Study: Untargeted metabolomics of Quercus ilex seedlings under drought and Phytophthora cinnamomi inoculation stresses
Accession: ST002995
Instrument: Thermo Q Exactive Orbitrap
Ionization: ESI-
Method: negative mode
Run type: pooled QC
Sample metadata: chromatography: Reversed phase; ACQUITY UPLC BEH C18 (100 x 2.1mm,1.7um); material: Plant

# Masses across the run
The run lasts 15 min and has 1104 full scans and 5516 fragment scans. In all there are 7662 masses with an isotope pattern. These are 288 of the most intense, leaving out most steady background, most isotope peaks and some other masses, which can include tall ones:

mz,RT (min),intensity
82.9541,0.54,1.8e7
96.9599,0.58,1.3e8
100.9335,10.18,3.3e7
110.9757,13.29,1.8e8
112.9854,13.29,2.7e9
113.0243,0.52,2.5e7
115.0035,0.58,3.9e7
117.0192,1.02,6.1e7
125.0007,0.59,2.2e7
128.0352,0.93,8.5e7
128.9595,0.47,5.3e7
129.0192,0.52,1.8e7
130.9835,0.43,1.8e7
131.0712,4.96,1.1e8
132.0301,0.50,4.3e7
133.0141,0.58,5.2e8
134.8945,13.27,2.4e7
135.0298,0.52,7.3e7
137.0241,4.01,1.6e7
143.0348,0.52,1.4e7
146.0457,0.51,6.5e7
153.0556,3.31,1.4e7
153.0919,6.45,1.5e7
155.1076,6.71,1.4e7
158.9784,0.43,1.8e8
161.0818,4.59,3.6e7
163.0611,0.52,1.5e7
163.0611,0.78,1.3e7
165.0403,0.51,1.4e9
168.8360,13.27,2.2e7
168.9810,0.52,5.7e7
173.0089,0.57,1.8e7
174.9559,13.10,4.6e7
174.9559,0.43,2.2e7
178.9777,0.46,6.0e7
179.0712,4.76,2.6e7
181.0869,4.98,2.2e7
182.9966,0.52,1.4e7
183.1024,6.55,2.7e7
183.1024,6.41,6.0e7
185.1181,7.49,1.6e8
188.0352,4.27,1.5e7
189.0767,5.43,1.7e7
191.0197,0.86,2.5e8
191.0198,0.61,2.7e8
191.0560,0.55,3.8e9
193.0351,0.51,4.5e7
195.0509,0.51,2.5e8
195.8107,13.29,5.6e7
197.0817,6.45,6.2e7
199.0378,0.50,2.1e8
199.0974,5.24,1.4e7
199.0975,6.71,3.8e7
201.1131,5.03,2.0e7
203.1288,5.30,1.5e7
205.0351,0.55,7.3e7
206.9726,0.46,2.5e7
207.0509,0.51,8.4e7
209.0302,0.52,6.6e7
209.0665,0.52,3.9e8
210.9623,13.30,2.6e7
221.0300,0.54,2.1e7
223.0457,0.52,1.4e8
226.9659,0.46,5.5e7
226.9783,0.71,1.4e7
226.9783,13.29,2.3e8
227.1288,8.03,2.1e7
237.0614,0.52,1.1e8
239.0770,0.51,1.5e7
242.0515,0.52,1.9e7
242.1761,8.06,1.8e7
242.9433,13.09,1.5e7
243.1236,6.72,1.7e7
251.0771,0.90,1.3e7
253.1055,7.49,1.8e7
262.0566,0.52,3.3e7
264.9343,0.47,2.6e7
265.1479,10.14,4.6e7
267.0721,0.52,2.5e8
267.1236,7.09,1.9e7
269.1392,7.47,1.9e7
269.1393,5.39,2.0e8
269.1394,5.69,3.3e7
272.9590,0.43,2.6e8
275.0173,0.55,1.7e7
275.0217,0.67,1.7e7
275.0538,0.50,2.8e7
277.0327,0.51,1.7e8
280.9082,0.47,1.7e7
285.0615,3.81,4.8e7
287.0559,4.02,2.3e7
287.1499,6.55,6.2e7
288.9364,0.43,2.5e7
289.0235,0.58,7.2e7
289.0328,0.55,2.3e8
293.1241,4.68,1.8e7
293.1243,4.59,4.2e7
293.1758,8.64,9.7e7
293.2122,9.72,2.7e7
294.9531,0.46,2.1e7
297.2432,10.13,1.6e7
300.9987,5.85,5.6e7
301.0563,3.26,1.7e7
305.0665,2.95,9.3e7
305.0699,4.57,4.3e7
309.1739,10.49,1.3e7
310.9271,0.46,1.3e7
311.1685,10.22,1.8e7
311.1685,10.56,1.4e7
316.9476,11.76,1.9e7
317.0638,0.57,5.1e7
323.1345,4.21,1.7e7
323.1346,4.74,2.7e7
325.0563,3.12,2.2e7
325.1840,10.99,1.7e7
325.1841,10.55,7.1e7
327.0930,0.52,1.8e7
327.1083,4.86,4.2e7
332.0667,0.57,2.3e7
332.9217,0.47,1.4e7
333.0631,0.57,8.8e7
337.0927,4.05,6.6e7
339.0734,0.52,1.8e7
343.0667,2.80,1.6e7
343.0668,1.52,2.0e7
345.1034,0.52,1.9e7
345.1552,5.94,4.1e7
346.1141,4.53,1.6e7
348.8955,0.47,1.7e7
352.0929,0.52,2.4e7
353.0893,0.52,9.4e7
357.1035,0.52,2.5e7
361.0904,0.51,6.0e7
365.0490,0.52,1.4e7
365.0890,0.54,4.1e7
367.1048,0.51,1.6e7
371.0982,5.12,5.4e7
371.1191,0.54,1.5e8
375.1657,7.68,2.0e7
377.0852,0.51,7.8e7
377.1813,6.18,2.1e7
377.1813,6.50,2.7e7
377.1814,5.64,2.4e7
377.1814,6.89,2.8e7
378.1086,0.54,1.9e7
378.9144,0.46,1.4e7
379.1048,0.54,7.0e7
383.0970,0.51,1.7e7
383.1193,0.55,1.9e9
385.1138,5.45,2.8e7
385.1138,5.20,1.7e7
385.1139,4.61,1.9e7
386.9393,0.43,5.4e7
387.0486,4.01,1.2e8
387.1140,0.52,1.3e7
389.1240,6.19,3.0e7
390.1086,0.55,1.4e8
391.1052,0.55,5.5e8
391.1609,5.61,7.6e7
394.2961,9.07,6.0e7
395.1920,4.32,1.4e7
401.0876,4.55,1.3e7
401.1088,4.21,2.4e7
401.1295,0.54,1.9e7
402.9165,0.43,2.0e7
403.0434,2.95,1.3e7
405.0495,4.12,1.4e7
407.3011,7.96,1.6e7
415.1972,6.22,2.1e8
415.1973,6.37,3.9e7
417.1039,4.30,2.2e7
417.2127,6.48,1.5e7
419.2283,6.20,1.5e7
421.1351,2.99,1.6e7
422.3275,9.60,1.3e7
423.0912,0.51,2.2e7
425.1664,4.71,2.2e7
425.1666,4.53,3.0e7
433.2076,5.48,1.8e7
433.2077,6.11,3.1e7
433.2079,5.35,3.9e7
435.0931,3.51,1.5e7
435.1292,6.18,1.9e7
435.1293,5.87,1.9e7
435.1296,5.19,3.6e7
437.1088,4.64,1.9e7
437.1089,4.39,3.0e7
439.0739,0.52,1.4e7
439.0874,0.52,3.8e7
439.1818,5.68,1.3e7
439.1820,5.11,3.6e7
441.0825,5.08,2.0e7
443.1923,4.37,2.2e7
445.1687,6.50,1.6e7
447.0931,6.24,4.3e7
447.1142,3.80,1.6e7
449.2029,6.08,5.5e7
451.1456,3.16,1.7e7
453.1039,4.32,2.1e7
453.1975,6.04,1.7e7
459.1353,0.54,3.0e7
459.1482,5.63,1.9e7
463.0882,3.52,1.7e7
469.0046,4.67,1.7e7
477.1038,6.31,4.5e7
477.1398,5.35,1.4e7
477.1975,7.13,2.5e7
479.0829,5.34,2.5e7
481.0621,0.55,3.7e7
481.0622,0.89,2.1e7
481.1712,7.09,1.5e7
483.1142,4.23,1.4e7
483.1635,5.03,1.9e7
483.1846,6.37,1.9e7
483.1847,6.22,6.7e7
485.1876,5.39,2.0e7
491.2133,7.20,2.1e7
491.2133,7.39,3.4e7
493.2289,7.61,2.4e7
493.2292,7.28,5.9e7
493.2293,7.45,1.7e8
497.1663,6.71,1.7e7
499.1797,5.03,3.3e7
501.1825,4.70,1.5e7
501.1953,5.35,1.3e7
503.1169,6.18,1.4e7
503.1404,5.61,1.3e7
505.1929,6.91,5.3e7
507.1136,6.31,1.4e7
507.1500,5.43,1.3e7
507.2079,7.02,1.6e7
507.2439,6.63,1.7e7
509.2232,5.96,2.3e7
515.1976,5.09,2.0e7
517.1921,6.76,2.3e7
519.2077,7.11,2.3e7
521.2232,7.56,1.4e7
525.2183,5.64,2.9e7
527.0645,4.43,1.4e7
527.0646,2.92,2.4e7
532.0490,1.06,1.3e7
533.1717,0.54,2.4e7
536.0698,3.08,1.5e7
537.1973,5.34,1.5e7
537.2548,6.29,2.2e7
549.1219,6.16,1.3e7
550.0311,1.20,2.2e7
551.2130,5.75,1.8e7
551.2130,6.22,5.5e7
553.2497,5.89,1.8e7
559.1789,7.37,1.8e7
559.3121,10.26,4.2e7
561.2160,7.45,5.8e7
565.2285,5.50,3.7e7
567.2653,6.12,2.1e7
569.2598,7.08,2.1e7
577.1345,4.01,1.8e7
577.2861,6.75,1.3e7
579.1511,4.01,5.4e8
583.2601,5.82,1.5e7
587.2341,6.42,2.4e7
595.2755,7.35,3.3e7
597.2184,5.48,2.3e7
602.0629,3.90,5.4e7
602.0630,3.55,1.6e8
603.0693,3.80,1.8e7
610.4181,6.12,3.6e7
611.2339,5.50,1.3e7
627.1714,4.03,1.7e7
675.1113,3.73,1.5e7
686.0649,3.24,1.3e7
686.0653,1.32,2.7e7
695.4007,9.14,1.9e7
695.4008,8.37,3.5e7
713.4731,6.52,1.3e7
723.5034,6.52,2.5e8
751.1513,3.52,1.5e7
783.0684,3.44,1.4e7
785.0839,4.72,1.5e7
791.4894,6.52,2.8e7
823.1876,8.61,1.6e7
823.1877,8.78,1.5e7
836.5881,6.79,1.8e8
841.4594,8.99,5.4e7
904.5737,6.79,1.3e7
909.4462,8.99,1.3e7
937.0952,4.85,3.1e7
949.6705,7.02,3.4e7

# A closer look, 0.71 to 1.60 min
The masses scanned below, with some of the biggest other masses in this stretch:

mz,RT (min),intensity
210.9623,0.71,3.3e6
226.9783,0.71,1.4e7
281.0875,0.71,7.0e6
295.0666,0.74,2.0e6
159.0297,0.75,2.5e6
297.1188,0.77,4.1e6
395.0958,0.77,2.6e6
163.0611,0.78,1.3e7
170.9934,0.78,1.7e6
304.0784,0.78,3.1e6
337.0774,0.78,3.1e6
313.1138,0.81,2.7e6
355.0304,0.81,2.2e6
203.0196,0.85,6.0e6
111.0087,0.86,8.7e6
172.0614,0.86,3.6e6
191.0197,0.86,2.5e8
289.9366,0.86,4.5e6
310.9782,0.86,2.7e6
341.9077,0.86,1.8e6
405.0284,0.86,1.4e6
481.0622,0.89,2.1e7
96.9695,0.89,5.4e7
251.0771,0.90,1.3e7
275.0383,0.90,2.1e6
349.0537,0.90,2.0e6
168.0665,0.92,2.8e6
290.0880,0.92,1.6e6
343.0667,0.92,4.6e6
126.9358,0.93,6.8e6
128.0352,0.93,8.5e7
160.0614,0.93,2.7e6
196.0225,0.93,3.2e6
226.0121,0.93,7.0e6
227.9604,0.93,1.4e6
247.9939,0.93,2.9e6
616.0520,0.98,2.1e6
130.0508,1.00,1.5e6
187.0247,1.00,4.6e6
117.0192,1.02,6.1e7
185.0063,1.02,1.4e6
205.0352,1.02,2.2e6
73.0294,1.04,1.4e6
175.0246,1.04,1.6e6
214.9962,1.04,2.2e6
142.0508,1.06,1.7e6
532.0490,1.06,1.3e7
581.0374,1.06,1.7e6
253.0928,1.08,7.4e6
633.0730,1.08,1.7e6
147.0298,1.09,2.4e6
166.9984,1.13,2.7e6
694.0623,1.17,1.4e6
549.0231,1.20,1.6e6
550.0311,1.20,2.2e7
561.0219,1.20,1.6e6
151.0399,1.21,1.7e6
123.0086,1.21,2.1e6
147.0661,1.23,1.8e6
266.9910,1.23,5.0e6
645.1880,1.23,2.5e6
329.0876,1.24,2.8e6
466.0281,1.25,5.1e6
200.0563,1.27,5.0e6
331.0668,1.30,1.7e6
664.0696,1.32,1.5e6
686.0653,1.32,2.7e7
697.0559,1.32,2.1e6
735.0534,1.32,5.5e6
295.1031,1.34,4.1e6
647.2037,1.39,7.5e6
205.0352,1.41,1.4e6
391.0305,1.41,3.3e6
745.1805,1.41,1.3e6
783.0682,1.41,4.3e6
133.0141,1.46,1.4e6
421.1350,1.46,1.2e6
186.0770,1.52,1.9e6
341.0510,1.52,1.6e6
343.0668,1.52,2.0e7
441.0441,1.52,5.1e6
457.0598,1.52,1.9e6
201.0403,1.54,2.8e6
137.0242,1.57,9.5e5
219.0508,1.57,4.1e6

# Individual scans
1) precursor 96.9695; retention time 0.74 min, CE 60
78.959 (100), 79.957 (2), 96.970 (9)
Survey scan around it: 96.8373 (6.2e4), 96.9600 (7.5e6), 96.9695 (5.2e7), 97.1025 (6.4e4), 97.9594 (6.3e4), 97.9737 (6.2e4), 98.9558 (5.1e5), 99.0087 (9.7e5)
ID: Ion formula H2O4P-; adduct and structure open. May be an in-source fragment.
Assigned peaks:
- m/z 96.970 precursor
- m/z 78.959 O3P- (H2O lost)

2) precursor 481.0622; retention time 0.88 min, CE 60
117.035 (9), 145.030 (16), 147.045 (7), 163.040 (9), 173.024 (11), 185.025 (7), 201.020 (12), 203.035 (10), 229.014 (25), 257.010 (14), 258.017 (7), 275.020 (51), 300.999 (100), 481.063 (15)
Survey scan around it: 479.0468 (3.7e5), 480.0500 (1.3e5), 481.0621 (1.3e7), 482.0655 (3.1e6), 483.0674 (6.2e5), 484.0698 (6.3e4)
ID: Likely formula C20H18O14 ([M-H]-, ion C20H17O14-). Class: Tannins.
Assigned peaks:
- m/z 481.063 precursor
- m/z 275.020 C13H7O7-
- m/z 203.035 C11H7O4-
- m/z 163.040 C9H7O3-
- m/z 147.045 C9H7O2-
- m/z 145.030 C9H5O2-
- m/z 117.035 C8H5O-

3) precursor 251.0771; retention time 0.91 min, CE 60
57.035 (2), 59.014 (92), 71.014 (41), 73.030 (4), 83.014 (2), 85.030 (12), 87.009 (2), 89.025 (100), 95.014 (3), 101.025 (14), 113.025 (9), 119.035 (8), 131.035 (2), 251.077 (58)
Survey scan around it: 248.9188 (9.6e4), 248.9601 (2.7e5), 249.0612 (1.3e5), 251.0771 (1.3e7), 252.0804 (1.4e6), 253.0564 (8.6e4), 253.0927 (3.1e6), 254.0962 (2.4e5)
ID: Likely formula C9H16O8 ([M-H]-, ion C9H15O8-).
Possible structures for C9H16O8 [M-H]- (probability):
- CC(OC1OC(CO)C(O)C(O)C1O)C(=O)O (in silico): 0.15
- not listed: 0.85
Assigned peaks:
- m/z 251.077 precursor
- m/z 119.035 C4H7O4- (C5H8O4 lost)
- m/z 113.025 C5H5O3- (C4H10O5 lost)
- m/z 101.025 C4H5O3- (C5H10O5 lost)
- m/z 89.025 C3H5O3- (C6H10O5 lost)
- m/z 85.030 C4H5O2- (C5H10O6 lost)
- m/z 71.014 C3H3O2- (C6H12O6 lost)
- m/z 59.014 C2H3O2- (C7H12O6 lost)

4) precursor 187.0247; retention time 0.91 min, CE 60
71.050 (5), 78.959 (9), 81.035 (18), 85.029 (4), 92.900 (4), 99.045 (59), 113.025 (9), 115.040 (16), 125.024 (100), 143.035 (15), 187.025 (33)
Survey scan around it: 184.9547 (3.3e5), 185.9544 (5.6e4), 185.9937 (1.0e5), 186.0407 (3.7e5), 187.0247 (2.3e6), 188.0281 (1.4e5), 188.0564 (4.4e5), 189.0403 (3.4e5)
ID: Ion formula C7H7O6-; adduct and structure open.
Assigned peaks:
- m/z 187.025 precursor
- m/z 143.035 C6H7O4- (CO2 lost)
- m/z 125.024 C6H5O3- (CH2O3 lost)
- m/z 115.040 C5H7O3- (C2O3 lost)
- m/z 113.025 C5H5O3- (C2H2O3 lost)
- m/z 99.045 C5H7O2- (C2O4 lost)
- m/z 85.029 C4H5O2- (C3H2O4 lost)
- m/z 81.035 C5H5O- (C2H2O5 lost)
- m/z 71.050 C4H7O- (C3O5 lost)

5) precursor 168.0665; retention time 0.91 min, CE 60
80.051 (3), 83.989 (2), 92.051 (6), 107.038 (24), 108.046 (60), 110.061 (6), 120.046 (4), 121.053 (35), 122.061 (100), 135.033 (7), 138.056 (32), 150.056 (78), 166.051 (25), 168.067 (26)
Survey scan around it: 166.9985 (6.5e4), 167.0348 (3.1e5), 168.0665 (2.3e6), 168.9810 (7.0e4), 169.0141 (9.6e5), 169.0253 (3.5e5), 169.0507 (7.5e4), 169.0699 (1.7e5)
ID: [M-H]- of pyridoxine (C8H11NO3); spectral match. Cc1ncc(CO)c(CO)c1O. Belongs to Organoheterocyclic compounds > Pyridines and derivatives.
Assigned peaks:
- m/z 168.067 precursor
- m/z 150.056 C8H8NO2- (H2O lost)
- m/z 138.056 C7H8NO2- (CH2O lost)
- m/z 122.061 C7H8NO- (CH2O2 lost)
- m/z 121.053 C7H7NO-•
- m/z 120.046 C7H6NO- (CH4O2 lost)
- m/z 110.061 C6H8NO- (C2H2O2 lost)
- m/z 108.046 C6H6NO- (C2H4O2 lost)
- m/z 107.038 C6H5NO-•
- m/z 92.051 C6H6N- (C2H4O3 lost)
- m/z 80.051 C5H6N- (C3H4O3 lost)

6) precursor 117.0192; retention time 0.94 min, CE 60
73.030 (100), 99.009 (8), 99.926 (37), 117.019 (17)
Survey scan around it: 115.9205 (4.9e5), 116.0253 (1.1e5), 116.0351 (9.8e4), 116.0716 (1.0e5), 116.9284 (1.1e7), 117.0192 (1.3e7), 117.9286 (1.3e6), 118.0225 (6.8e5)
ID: Likely Succinic acid, O=C(O)CCC(=O)O (C4H6O4, [M-H]-).
Possible structures for C4H6O4 [M-H]- (probability):
- Succinic acid, O=C(O)CCC(=O)O: 0.75
- not listed: 0.25
Assigned peaks:
- m/z 117.019 precursor
- m/z 99.009 C4H3O3- (H2O lost)
- m/z 73.030 C3H5O2- (CO2 lost)

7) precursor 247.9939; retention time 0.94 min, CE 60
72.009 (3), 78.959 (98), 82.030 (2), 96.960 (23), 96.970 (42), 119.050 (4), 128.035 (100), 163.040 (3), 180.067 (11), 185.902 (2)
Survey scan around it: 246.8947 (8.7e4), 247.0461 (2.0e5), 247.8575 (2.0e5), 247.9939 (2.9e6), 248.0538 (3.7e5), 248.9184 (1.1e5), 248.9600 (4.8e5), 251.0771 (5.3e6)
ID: Likely formula C5H10NO7P ([M+Na-2H]-, ion C5H8NNaO7P-). Class: Carboxylic acids and derivatives. This ion alone may not settle the call.
Assigned peaks:
- m/z 128.035 C5H6NO3- (H2NaO4P lost)
- m/z 96.970 H2O4P- (C5H6NNaO3 lost)
- m/z 78.959 O3P- (C5H8NNaO4 lost)

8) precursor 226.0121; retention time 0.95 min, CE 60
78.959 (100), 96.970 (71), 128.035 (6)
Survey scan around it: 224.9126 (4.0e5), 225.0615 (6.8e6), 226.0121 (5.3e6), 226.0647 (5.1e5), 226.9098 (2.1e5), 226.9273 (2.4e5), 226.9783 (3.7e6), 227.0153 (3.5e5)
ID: Elutes with scan 7, and the two masses fit one molecule, C5H10NO7P, as [M+Na-2H]- there and [M-H]- here. The ion is then C5H9NO7P-.
Possible structures for C5H10NO7P [M-H]- (probability):
- gamma-Glutamyl phosphate, NC(CCC(=O)OP(=O)(O)O)C(=O)O: 0.29
- not listed: 0.71
Assigned peaks:
- m/z 128.035 C5H6NO3- (H3PO4 lost)
- m/z 96.970 H2O4P- (C5H7NO3 lost)
- m/z 78.959 O3P- (C5H9NO4 lost)

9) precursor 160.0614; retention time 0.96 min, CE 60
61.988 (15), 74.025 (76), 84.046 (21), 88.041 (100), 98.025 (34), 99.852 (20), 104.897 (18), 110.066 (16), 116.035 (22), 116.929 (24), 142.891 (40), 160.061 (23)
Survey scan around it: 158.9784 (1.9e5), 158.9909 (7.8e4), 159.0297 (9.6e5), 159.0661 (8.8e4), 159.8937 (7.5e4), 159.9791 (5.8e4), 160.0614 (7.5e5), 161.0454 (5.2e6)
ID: Ion formula C6H10NO4-; adduct and structure open. Class: Carboxylic acids and derivatives. A better scan would help confirm this.
Assigned peaks:
- m/z 160.061 precursor
- m/z 116.035 C4H6NO3- (C2H4O lost)
- m/z 98.025 C4H4NO2- (C2H6O2 lost)
- m/z 88.041 C3H6NO2- (C3H4O2 lost)
- m/z 84.046 C4H6NO- (C2H4O3 lost)
- m/z 74.025 C2H4NO2- (C4H6O2 lost)

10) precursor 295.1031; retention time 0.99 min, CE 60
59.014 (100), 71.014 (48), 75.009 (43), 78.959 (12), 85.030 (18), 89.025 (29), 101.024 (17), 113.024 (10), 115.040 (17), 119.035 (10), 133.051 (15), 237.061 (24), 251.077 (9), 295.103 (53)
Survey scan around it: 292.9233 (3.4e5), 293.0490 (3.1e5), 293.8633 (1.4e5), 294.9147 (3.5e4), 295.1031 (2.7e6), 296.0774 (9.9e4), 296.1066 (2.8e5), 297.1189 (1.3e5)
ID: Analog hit: Turanose | OCC1OC(OC2C(O)C(O)COC2(O)CO)C(O)C(O)C1O | [M-H]- | delta -46.0055 | -CH2O2. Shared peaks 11, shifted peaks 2. Ion C11H19O9-, neutral C11H20O9. The formula is firmer than the structure.
Assigned peaks:
- m/z 295.103 precursor
- m/z 133.051 C5H9O4- (C6H10O5 lost)
- m/z 119.035 C4H7O4- (C7H12O5 lost)
- m/z 115.040 C5H7O3- (C6H12O6 lost)
- m/z 113.024 C5H5O3- (C6H14O6 lost)
- m/z 101.024 C4H5O3- (C7H14O6 lost)
- m/z 89.025 C3H5O3-
- m/z 85.030 C4H5O2-
- m/z 71.014 C3H3O2-
- m/z 59.014 C2H3O2-

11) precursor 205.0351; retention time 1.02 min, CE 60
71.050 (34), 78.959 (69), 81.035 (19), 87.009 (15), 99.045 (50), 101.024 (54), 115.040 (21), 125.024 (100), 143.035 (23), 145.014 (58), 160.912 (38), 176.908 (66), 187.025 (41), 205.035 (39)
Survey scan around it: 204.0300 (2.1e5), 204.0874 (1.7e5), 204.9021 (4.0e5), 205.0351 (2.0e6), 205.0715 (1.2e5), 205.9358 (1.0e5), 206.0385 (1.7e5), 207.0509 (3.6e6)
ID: Ion formula C7H9O7-; adduct and structure open.
Assigned peaks:
- m/z 205.035 precursor
- m/z 187.025 C7H7O6- (H2O lost)
- m/z 145.014 C5H5O5- (C2H4O2 lost)
- m/z 143.035 C6H7O4- (CH2O3 lost)
- m/z 125.024 C6H5O3- (CH4O4 lost)
- m/z 115.040 C5H7O3- (C2H2O4 lost)
- m/z 101.024 C4H5O3- (C3H4O4 lost)
- m/z 99.045 C5H7O2- (C2H2O5 lost)
- m/z 87.009 C3H3O3- (C4H6O4 lost)
- m/z 81.035 C5H5O- (C2H4O6 lost)
- m/z 71.050 C4H7O- (C3H2O6 lost)

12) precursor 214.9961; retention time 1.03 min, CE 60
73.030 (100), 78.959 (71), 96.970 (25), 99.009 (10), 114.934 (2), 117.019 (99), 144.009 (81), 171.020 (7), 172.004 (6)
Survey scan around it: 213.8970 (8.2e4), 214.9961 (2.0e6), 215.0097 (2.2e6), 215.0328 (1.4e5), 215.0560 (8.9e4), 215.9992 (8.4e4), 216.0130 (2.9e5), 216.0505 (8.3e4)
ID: Ion formula C4H8O8P-; adduct and structure open.
Assigned peaks:
- m/z 117.019 C4H5O4- (H3PO4 lost)
- m/z 99.009 C4H3O3-
- m/z 96.970 H2O4P- (C4H6O4 lost)
- m/z 78.959 O3P- (C4H8O5 lost)
- m/z 73.030 C3H5O2- (CH3O6P lost)

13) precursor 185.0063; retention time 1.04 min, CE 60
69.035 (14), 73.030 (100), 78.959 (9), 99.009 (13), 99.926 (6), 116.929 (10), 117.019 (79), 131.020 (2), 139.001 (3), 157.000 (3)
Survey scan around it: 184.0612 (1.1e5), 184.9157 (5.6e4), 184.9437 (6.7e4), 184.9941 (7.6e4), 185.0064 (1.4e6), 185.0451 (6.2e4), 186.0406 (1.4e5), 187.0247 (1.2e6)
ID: Elutes with scan 6, and the two masses fit one molecule, C4H6O4, as [M-H]- there and [M-H+HCOONa]- here. Without that clue: Fragments with one fitting formula: 117.019 C4H5O4-, 99.009 C4H3O3-, 73.030 C3H5O2-.

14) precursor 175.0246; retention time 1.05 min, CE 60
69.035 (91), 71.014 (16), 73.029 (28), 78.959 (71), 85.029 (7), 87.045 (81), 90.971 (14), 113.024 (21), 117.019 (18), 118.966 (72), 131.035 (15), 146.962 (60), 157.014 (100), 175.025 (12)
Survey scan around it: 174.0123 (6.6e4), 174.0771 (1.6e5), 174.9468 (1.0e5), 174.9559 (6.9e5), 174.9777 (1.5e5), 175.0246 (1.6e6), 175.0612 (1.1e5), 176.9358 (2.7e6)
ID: Level 3: C6H8O6 | [M-H]- | Tricarballylic acid or isomer | O=C(O)CC(CC(=O)O)C(=O)O. Compound class: Organic acids and derivatives > Carboxylic acids and derivatives.
Assigned peaks:
- m/z 175.025 precursor
- m/z 157.014 C6H5O5- (H2O lost)
- m/z 131.035 C5H7O4- (CO2 lost)
- m/z 113.024 C5H5O3- (CH2O3 lost)
- m/z 87.045 C4H7O2- (C2O4 lost)
- m/z 85.029 C4H5O2- (C2H2O4 lost)
- m/z 71.014 C3H3O2- (C3H4O4 lost)
- m/z 69.035 C4H5O- (C2H2O5 lost)

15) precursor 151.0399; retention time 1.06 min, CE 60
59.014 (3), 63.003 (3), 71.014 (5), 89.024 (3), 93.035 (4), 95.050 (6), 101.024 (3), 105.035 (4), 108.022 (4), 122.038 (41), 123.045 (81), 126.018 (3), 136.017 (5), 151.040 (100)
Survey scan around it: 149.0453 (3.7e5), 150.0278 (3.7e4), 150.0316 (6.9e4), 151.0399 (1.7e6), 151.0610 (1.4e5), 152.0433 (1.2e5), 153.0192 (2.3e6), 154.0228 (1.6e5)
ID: Ion formula C8H7O3-; adduct and structure open.
Assigned peaks:
- m/z 151.040 precursor
- m/z 123.045 C7H7O2- (CO lost)
- m/z 122.038 C7H6O2-•
- m/z 105.035 C7H5O- (CH2O2 lost)
- m/z 95.050 C6H7O- (C2O2 lost)
- m/z 93.035 C6H5O- (C2H2O2 lost)
- m/z 71.014 C3H3O2- (C5H4O lost)

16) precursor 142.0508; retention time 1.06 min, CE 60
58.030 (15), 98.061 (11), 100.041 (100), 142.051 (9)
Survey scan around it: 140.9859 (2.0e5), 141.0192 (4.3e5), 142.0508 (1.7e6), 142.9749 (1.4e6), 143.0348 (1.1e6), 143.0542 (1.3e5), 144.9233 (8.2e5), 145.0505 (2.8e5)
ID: Likely formula C6H9NO3 ([M-H]-, ion C6H8NO3-).
Possible structures for C6H9NO3 [M-H]- (probability):
- 1-acetylazetidine-2-carboxylic acid, CC(=O)N1CCC1C(=O)O: 0.18
- 1-acetamidocyclopropane-1-carboxylic acid, CC(=O)NC1(C(=O)O)CC1: 0.06
- 2-acetamidobut-2-enoic acid, CC=C(NC(C)=O)C(=O)O: 0.04
- not listed: 0.72
Assigned peaks:
- m/z 142.051 precursor
- m/z 100.041 C4H6NO2- (C2H2O lost)
- m/z 98.061 C5H8NO- (CO2 lost)
- m/z 58.030 C2H4NO- (C4H4O2 lost)

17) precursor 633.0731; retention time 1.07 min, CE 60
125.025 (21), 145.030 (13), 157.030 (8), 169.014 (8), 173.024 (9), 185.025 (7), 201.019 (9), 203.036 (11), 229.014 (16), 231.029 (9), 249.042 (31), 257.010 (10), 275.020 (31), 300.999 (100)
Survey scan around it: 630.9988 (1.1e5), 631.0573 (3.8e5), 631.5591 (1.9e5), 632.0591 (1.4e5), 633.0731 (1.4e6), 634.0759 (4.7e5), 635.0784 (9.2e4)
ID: Likely formula C27H22O18 ([M-H]-, ion C27H21O18-).
Assigned peaks:
- m/z 275.020 C13H7O7-
- m/z 249.042 C12H9O6-
- m/z 231.029 C12H7O5-
- m/z 203.036 C11H7O4-
- m/z 169.014 C7H5O5-
- m/z 145.030 C9H5O2-
- m/z 125.025 C6H5O3-

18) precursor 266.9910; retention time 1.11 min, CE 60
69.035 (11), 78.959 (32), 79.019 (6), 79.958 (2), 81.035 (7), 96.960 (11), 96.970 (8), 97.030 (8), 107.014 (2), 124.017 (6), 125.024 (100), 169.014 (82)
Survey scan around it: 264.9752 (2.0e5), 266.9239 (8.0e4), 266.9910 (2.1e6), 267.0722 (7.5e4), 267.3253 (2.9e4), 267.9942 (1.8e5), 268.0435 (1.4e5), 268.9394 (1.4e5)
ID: Level 4: C7H9O9P | [M-H]-.
Assigned peaks:
- m/z 169.014 C7H5O5- (H3PO4 lost)
- m/z 125.024 C6H5O3- (CH3O6P lost)
- m/z 97.030 C5H5O2- (C2H3O7P lost)
- m/z 96.970 H2O4P- (C7H6O5 lost)
- m/z 81.035 C5H5O- (C2H3O8P lost)
- m/z 79.019 C5H3O- (C2H5O8P lost)
- m/z 78.959 O3P- (C7H8O6 lost)
- m/z 69.035 C4H5O- (C3H3O8P lost)

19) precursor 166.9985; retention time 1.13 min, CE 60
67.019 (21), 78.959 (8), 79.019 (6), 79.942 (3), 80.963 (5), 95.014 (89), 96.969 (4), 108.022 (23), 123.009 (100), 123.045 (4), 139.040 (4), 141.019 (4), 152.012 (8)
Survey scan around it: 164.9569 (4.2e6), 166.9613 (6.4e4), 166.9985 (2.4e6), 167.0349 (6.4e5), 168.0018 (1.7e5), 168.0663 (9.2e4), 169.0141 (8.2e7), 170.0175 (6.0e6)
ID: Likely formula C7H4O5 ([M-H]-, ion C7H3O5-).
Possible structures for C7H4O5 [M-H]- (probability):
- O=C(O)C1=CC(=O)C(=O)C(O)=C1: 0.10
- O=C(O)C1=CC(=O)C(O)=CC1=O (in silico): 0.05
- 3-(2,5-dioxofuran-3-yl)prop-2-enoic acid, O=C(O)C=CC1=CC(=O)OC1=O: 0.04
- O=C(O)C1=CC(=O)C2OC2C1=O (in silico): 0.03
- not listed: 0.78
Assigned peaks:
- m/z 95.014 C5H3O2- (C2O3 lost)
- m/z 79.019 C5H3O- (C2O4 lost)
- m/z 67.019 C4H3O- (C3O4 lost)

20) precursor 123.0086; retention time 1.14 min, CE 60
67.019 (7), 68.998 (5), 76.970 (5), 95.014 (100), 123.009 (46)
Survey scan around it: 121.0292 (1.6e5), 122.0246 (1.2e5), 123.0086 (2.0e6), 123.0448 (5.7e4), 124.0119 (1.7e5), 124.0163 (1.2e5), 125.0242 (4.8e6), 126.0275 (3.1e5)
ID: Likely formula C6H4O3 ([M-H]-, ion C6H3O3-).
Possible structures for C6H4O3 [M-H]- (probability):
- O=C1C=CC(O)=CC1=O (in silico): 0.11
- cyclohex-4-ene-1,2,3-trione, O=C1C=CCC(=O)C1=O: 0.03
- not listed: 0.86
Assigned peaks:
- m/z 123.009 precursor
- m/z 95.014 C5H3O2- (CO lost)
- m/z 68.998 C3HO2- (C3H2O lost)
- m/z 67.019 C4H3O- (C2O2 lost)

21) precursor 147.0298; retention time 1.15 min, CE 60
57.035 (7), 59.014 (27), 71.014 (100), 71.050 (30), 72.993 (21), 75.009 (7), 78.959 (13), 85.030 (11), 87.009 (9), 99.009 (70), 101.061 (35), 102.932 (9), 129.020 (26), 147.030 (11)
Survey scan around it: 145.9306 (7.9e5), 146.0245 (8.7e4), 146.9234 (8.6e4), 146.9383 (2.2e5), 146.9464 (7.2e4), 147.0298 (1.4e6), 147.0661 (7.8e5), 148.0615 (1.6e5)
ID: Ion formula C5H7O5-; adduct and structure open.
Assigned peaks:
- m/z 147.030 precursor
- m/z 129.020 C5H5O4- (H2O lost)
- m/z 99.009 C4H3O3- (CH4O2 lost)
- m/z 87.009 C3H3O3- (C2H4O2 lost)
- m/z 85.030 C4H5O2- (CH2O3 lost)
- m/z 75.009 C2H3O3- (C3H4O2 lost)
- m/z 72.993 C2HO3- (C3H6O2 lost)
- m/z 71.014 C3H3O2- (C2H4O3 lost)
- m/z 59.014 C2H3O2- (C3H4O3 lost)
- m/z 57.035 C3H5O- (C2H2O4 lost)

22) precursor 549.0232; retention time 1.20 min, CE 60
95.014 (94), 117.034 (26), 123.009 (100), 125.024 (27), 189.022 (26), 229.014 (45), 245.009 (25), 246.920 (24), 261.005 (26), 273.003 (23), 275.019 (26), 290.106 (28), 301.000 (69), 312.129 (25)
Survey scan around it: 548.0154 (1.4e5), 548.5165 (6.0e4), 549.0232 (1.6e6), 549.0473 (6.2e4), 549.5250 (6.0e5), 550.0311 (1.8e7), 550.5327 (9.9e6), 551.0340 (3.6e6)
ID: Fragments with one fitting formula: 125.024 C6H5O3-, 117.034 C8H5O-, 95.014 C5H3O2-.

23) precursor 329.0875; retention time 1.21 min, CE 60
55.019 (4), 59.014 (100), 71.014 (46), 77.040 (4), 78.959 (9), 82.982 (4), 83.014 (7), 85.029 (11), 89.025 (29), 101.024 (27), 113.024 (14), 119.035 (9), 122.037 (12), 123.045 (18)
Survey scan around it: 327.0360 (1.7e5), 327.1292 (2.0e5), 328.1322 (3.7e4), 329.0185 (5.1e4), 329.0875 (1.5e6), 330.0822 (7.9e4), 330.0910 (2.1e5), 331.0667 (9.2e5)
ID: Likely formula C14H18O9 ([M-H]-, ion C14H17O9-). Class: Organooxygen compounds.
Assigned peaks:
- m/z 123.045 C7H7O2-
- m/z 122.037 C7H6O2-•
- m/z 119.035 C4H7O4-
- m/z 113.024 C5H5O3-
- m/z 101.024 C4H5O3-
- m/z 89.025 C3H5O3-
- m/z 85.029 C4H5O2-
- m/z 83.014 C4H3O2-
- m/z 77.040 C6H5-
- m/z 71.014 C3H3O2-
- m/z 59.014 C2H3O2-

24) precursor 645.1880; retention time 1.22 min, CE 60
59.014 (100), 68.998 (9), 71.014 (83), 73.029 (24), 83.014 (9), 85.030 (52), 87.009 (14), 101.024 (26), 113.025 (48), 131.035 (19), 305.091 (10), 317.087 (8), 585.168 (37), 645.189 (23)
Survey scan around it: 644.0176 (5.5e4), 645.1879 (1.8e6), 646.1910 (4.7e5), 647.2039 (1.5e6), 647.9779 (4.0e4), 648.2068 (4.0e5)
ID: Ion formula probably C24H37O20-.
Assigned peaks:
- m/z 645.189 precursor
- m/z 585.168 C22H33O18- (C2H4O2 lost)
- m/z 131.035 C5H7O4-
- m/z 113.025 C5H5O3-
- m/z 101.024 C4H5O3-
- m/z 87.009 C3H3O3-
- m/z 85.030 C4H5O2-
- m/z 83.014 C4H3O2-
- m/z 73.029 C3H5O2-
- m/z 71.014 C3H3O2-
- m/z 68.998 C3HO2-
- m/z 59.014 C2H3O2-

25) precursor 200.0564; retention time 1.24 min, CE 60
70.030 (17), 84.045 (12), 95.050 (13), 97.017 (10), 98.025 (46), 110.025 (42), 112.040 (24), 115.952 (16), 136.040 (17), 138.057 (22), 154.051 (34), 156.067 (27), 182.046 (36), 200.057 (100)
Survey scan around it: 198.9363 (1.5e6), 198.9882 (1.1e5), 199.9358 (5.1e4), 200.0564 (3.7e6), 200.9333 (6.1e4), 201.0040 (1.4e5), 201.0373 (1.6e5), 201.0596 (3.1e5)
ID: Ion formula C8H10NO5-; adduct and structure open.
Assigned peaks:
- m/z 200.057 precursor
- m/z 182.046 C8H8NO4- (H2O lost)
- m/z 156.067 C7H10NO3- (CO2 lost)
- m/z 154.051 C7H8NO3- (CH2O2 lost)
- m/z 138.057 C7H8NO2- (CH2O3 lost)
- m/z 136.040 C7H6NO2- (CH2O2 + H2O lost)
- m/z 112.040 C5H6NO2- (C3H4O3 lost)
- m/z 110.025 C5H4NO2- (C3H6O3 lost)
- m/z 98.025 C4H4NO2- (C4H6O3 lost)
- m/z 97.017 C4H3NO2-•
- m/z 95.050 C6H7O- (C2H3NO4 lost)
- m/z 84.045 C4H6NO- (C4H4O4 lost)
- m/z 70.030 C3H4NO- (C5H6O4 lost)

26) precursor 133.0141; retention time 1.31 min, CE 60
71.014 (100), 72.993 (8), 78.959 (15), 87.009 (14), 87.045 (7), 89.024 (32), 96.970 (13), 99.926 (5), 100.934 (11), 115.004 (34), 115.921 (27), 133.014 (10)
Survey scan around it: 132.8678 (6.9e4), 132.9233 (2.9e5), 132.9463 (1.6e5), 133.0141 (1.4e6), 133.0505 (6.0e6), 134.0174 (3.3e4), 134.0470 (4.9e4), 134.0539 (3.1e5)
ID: Tentative: Malic acid (C4H6O5, [M-H]-), O=C(O)CC(O)C(=O)O, or a close isomer. Compound class: Organic acids and derivatives / Hydroxy acids and derivatives.
Assigned peaks:
- m/z 133.014 precursor
- m/z 115.004 C4H3O4- (H2O lost)
- m/z 89.024 C3H5O3- (CO2 lost)
- m/z 87.009 C3H3O3- (CH2O2 lost)
- m/z 72.993 C2HO3- (C2H4O2 lost)
- m/z 71.014 C3H3O2- (CH2O3 lost)

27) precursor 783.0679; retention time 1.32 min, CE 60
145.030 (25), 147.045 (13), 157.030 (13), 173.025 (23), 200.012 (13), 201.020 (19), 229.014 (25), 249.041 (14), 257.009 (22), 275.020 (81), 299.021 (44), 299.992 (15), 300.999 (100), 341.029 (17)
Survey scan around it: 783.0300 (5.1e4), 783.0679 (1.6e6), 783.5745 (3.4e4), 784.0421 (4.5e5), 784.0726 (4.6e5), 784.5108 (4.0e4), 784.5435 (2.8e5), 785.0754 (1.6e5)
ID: Ion formula C34H23O22-; adduct and structure open.
Assigned peaks:
- m/z 275.020 C13H7O7-
- m/z 249.041 C12H9O6-
- m/z 147.045 C9H7O2-
- m/z 145.030 C9H5O2-

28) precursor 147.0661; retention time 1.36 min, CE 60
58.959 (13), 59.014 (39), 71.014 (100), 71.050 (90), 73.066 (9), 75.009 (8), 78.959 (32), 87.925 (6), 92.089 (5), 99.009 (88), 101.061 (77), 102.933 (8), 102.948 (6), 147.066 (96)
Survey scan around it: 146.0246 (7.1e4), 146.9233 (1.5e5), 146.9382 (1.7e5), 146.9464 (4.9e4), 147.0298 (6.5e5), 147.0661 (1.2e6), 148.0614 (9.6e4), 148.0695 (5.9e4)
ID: Ion formula C6H11O4-; adduct and structure open.
Assigned peaks:
- m/z 147.066 precursor
- m/z 101.061 C5H9O2- (CH2O2 lost)
- m/z 99.009 C4H3O3-
- m/z 75.009 C2H3O3- (C4H8O lost)
- m/z 73.066 C4H9O- (C2H2O3 lost)
- m/z 71.050 C4H7O- (C2H4O3 lost)
- m/z 71.014 C3H3O2- (C3H8O2 lost)
- m/z 59.014 C2H3O2- (C4H8O2 lost)

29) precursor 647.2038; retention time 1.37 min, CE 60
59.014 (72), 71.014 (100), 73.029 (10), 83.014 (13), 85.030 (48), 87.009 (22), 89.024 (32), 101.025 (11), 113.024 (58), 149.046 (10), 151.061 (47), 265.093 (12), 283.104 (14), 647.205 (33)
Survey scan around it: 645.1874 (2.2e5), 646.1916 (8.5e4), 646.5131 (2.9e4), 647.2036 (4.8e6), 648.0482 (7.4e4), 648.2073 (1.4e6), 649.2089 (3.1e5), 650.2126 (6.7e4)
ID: Ion formula C24H39O20-; adduct and structure open.
Assigned peaks:
- m/z 647.205 precursor
- m/z 283.104 C10H19O9-
- m/z 265.093 C10H17O8-
- m/z 151.061 C5H11O5-
- m/z 149.046 C5H9O5-
- m/z 113.024 C5H5O3-
- m/z 101.025 C4H5O3-
- m/z 89.024 C3H5O3-
- m/z 87.009 C3H3O3-
- m/z 85.030 C4H5O2-
- m/z 83.014 C4H3O2-
- m/z 73.029 C3H5O2-
- m/z 71.014 C3H3O2-
- m/z 59.014 C2H3O2-

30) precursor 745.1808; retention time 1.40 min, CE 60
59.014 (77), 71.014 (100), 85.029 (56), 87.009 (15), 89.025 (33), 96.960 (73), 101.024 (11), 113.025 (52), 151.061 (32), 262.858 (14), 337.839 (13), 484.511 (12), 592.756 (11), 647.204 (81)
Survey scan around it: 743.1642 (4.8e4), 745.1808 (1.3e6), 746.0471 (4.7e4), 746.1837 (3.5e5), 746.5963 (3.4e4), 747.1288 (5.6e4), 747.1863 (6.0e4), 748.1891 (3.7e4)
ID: Precursor loses H3PO4 to 647.204. Fragments with one fitting formula: 151.061 C5H11O5-, 113.025 C5H5O3-, 101.024 C4H5O3-, 89.025 C3H5O3-, 87.009 C3H3O3-, 85.029 C4H5O2-, 71.014 C3H3O2-, 59.014 C2H3O2-.

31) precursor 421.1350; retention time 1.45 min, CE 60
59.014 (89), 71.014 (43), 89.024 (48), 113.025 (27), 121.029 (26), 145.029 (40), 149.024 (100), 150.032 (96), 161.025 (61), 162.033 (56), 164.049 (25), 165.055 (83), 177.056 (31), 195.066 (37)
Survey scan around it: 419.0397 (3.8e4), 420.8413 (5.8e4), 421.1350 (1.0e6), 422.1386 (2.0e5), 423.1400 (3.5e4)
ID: Ion formula C17H25O12-; adduct and structure open.
Assigned peaks:
- m/z 195.066 C10H11O4-
- m/z 177.056 C10H9O3-
- m/z 165.055 C9H9O3-
- m/z 164.049 C9H8O3-•
- m/z 162.033 C9H6O3-•
- m/z 161.025 C9H5O3-
- m/z 150.032 C8H6O3-•
- m/z 149.024 C8H5O3-
- m/z 145.029 C9H5O2-
- m/z 121.029 C7H5O2-
- m/z 113.025 C5H5O3-
- m/z 89.024 C3H5O3-
- m/z 71.014 C3H3O2-
- m/z 59.014 C2H3O2-

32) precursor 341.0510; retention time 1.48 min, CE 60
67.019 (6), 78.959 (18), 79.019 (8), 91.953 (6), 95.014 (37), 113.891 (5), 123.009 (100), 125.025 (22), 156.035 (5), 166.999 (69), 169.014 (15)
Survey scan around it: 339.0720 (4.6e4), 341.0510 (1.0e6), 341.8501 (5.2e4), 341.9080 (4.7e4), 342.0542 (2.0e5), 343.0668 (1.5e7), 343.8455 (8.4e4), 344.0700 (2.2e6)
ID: Likely formula C14H14O10 ([M-H]-, ion C14H13O10-).
Assigned peaks:
- m/z 169.014 C7H5O5- (C7H8O5 lost)
- m/z 125.025 C6H5O3-
- m/z 95.014 C5H3O2-
- m/z 79.019 C5H3O-
- m/z 67.019 C4H3O-

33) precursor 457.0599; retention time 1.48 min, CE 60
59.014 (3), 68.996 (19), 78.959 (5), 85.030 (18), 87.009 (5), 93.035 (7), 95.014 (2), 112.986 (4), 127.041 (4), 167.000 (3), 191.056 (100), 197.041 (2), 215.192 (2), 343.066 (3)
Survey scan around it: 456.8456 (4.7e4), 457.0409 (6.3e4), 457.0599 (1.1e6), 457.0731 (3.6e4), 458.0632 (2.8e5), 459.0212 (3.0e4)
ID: Ion formula C16H16F3O12-; adduct and structure open. This ion alone may not settle the call.
Assigned peaks:
- m/z 191.056 C7H11O6-
- m/z 93.035 C6H5O-
- m/z 87.009 C3H3O3-
- m/z 85.030 C4H5O2-
- m/z 68.996 CF3-

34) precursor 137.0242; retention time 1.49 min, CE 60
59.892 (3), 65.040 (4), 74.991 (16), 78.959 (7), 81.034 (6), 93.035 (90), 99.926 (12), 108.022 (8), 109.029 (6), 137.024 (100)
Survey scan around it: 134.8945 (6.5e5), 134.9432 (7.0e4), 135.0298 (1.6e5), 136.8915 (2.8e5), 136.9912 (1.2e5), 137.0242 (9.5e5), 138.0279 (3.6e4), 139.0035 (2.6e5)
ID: Ion formula C7H5O3-; adduct and structure open. Class: Benzene and substituted derivatives.
Assigned peaks:
- m/z 137.024 precursor
- m/z 109.029 C6H5O2- (CO lost)
- m/z 93.035 C6H5O- (CO2 lost)
- m/z 81.034 C5H5O- (C2O2 lost)
- m/z 65.040 C5H5- (C2O3 lost)

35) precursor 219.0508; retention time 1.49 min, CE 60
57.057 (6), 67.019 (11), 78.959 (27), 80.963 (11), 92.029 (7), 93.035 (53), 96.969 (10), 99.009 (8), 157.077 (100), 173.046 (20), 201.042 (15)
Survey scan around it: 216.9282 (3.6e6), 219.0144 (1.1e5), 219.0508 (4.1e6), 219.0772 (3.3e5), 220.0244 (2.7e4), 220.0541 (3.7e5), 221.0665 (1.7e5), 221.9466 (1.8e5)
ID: Ion formula C8H11O7-; adduct and structure open. Some main peaks are unassigned, so the spectrum may be mixed.

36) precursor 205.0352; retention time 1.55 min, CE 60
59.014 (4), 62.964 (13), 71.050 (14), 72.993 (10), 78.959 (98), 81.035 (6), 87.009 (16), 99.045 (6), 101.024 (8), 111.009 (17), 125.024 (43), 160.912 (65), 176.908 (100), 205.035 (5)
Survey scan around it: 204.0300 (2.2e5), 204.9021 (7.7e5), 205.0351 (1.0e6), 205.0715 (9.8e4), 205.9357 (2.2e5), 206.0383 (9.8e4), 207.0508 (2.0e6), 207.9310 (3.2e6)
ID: Ion formula C7H9O7-; adduct and structure open. Some main peaks are unassigned, so the spectrum may be mixed.

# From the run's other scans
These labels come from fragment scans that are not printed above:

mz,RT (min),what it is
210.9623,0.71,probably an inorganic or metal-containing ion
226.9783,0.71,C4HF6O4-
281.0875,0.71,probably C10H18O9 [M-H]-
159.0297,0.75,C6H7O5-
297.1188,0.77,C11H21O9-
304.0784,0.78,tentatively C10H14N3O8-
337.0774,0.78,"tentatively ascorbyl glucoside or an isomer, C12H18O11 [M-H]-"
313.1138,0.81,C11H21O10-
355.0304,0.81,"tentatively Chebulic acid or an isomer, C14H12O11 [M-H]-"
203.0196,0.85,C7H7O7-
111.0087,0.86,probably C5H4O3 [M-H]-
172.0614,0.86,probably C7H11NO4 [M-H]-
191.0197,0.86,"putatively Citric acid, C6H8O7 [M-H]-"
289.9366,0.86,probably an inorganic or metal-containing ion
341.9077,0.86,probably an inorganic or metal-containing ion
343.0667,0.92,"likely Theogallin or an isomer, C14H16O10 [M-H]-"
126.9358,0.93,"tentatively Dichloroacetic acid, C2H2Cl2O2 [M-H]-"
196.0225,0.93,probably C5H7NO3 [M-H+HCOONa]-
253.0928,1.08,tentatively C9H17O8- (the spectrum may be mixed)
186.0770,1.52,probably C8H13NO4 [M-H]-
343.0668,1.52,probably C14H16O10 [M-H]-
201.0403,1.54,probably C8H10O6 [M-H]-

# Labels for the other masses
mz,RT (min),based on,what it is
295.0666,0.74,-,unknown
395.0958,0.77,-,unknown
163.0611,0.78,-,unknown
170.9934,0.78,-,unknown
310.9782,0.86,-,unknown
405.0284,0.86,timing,probably [2M+Na-2H]- of the molecule that gives 191.0197 (putatively Citric acid)
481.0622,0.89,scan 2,probably C20H18O14 [M-H]-
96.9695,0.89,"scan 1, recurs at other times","probably H2O4P- (perhaps background, or a peak's tail)"
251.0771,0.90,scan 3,probably C9H16O8 [M-H]-
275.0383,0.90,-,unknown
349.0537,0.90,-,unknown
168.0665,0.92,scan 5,"putatively pyridoxine, C8H11NO3 [M-H]-"
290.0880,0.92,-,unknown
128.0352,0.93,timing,probably [M-H]- of the molecule that gives 196.0225 (C5H7NO3)
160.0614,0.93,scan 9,probably C6H10NO4-
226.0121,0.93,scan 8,probably C5H10NO7P [M-H]-
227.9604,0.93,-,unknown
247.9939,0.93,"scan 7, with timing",probably [M+Na-2H]- of the molecule that gives 226.0121 (C5H10NO7P)
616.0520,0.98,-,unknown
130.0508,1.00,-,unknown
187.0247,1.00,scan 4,C7H7O6-
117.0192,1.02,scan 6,"likely Succinic acid, C4H6O4 [M-H]-"
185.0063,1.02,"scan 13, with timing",probably [M-H+HCOONa]- of the molecule that gives 117.0192 (likely Succinic acid)
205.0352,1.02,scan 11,C7H9O7-
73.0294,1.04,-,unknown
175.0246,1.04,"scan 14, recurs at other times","tentatively Tricarballylic acid or an isomer, C6H8O6 [M-H]- (perhaps background, or a peak's tail)"
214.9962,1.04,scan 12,C4H8O8P-
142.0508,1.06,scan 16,probably C6H9NO3 [M-H]-
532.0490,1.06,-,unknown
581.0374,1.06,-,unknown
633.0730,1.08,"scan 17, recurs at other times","probably C27H22O18 [M-H]- (perhaps background, or a peak's tail)"
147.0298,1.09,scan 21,C5H7O5-
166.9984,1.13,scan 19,probably C7H4O5 [M-H]-
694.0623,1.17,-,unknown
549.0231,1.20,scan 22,unknown
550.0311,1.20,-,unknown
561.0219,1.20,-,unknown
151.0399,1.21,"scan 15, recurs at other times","C8H7O3- (perhaps background, or a peak's tail)"
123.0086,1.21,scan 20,probably C6H4O3 [M-H]-
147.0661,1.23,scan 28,C6H11O4-
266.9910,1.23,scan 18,probably C7H9O9P [M-H]-
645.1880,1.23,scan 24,tentatively C24H37O20-
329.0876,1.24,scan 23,probably C14H18O9 [M-H]-
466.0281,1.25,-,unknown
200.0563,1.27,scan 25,C8H10NO5-
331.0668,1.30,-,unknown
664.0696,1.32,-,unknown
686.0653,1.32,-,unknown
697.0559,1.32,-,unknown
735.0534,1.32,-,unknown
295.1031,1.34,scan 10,probably C11H20O9 [M-H]-
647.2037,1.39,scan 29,C24H39O20-
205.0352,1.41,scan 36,probably C7H9O7- (the spectrum may be mixed)
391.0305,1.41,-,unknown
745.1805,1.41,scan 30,unknown
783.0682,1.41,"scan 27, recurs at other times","C34H23O22- (perhaps background, or a peak's tail)"
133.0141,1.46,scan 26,"tentatively Malic acid or an isomer, C4H6O5 [M-H]-"
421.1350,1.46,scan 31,C17H25O12-
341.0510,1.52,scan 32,probably C14H14O10 [M-H]-
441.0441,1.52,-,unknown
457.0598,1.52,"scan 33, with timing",probably [M+CF3COO]- of the molecule that gives 343.0668 (C14H16O10)
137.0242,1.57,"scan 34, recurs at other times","C7H5O3- (perhaps background, or a peak's tail)"
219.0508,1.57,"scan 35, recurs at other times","probably C8H11O7- (the spectrum may be mixed) (perhaps background, or a peak's tail)"

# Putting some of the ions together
- At 0.86 min, 2 masses probably come from one molecule, putatively Citric acid (C6H8O7): 191.0197 [M-H]- and 405.0284 [2M+Na-2H]-.
- At 0.93 min, 2 masses probably come from one molecule, C5H10NO7P: 226.0121 [M-H]- and 247.9939 [M+Na-2H]-.
- At 0.93 min, 2 masses probably come from one molecule, C5H7NO3: 196.0225 [M-H+HCOONa]- and 128.0352 [M-H]-.
- At 1.02 min, 2 masses probably come from one molecule, likely Succinic acid (C4H6O4): 117.0192 [M-H]- and 185.0063 [M-H+HCOONa]-.
- At 1.52 min, 2 masses probably come from one molecule, C14H16O10: 343.0668 [M-H]- and 457.0598 [M+CF3COO]-.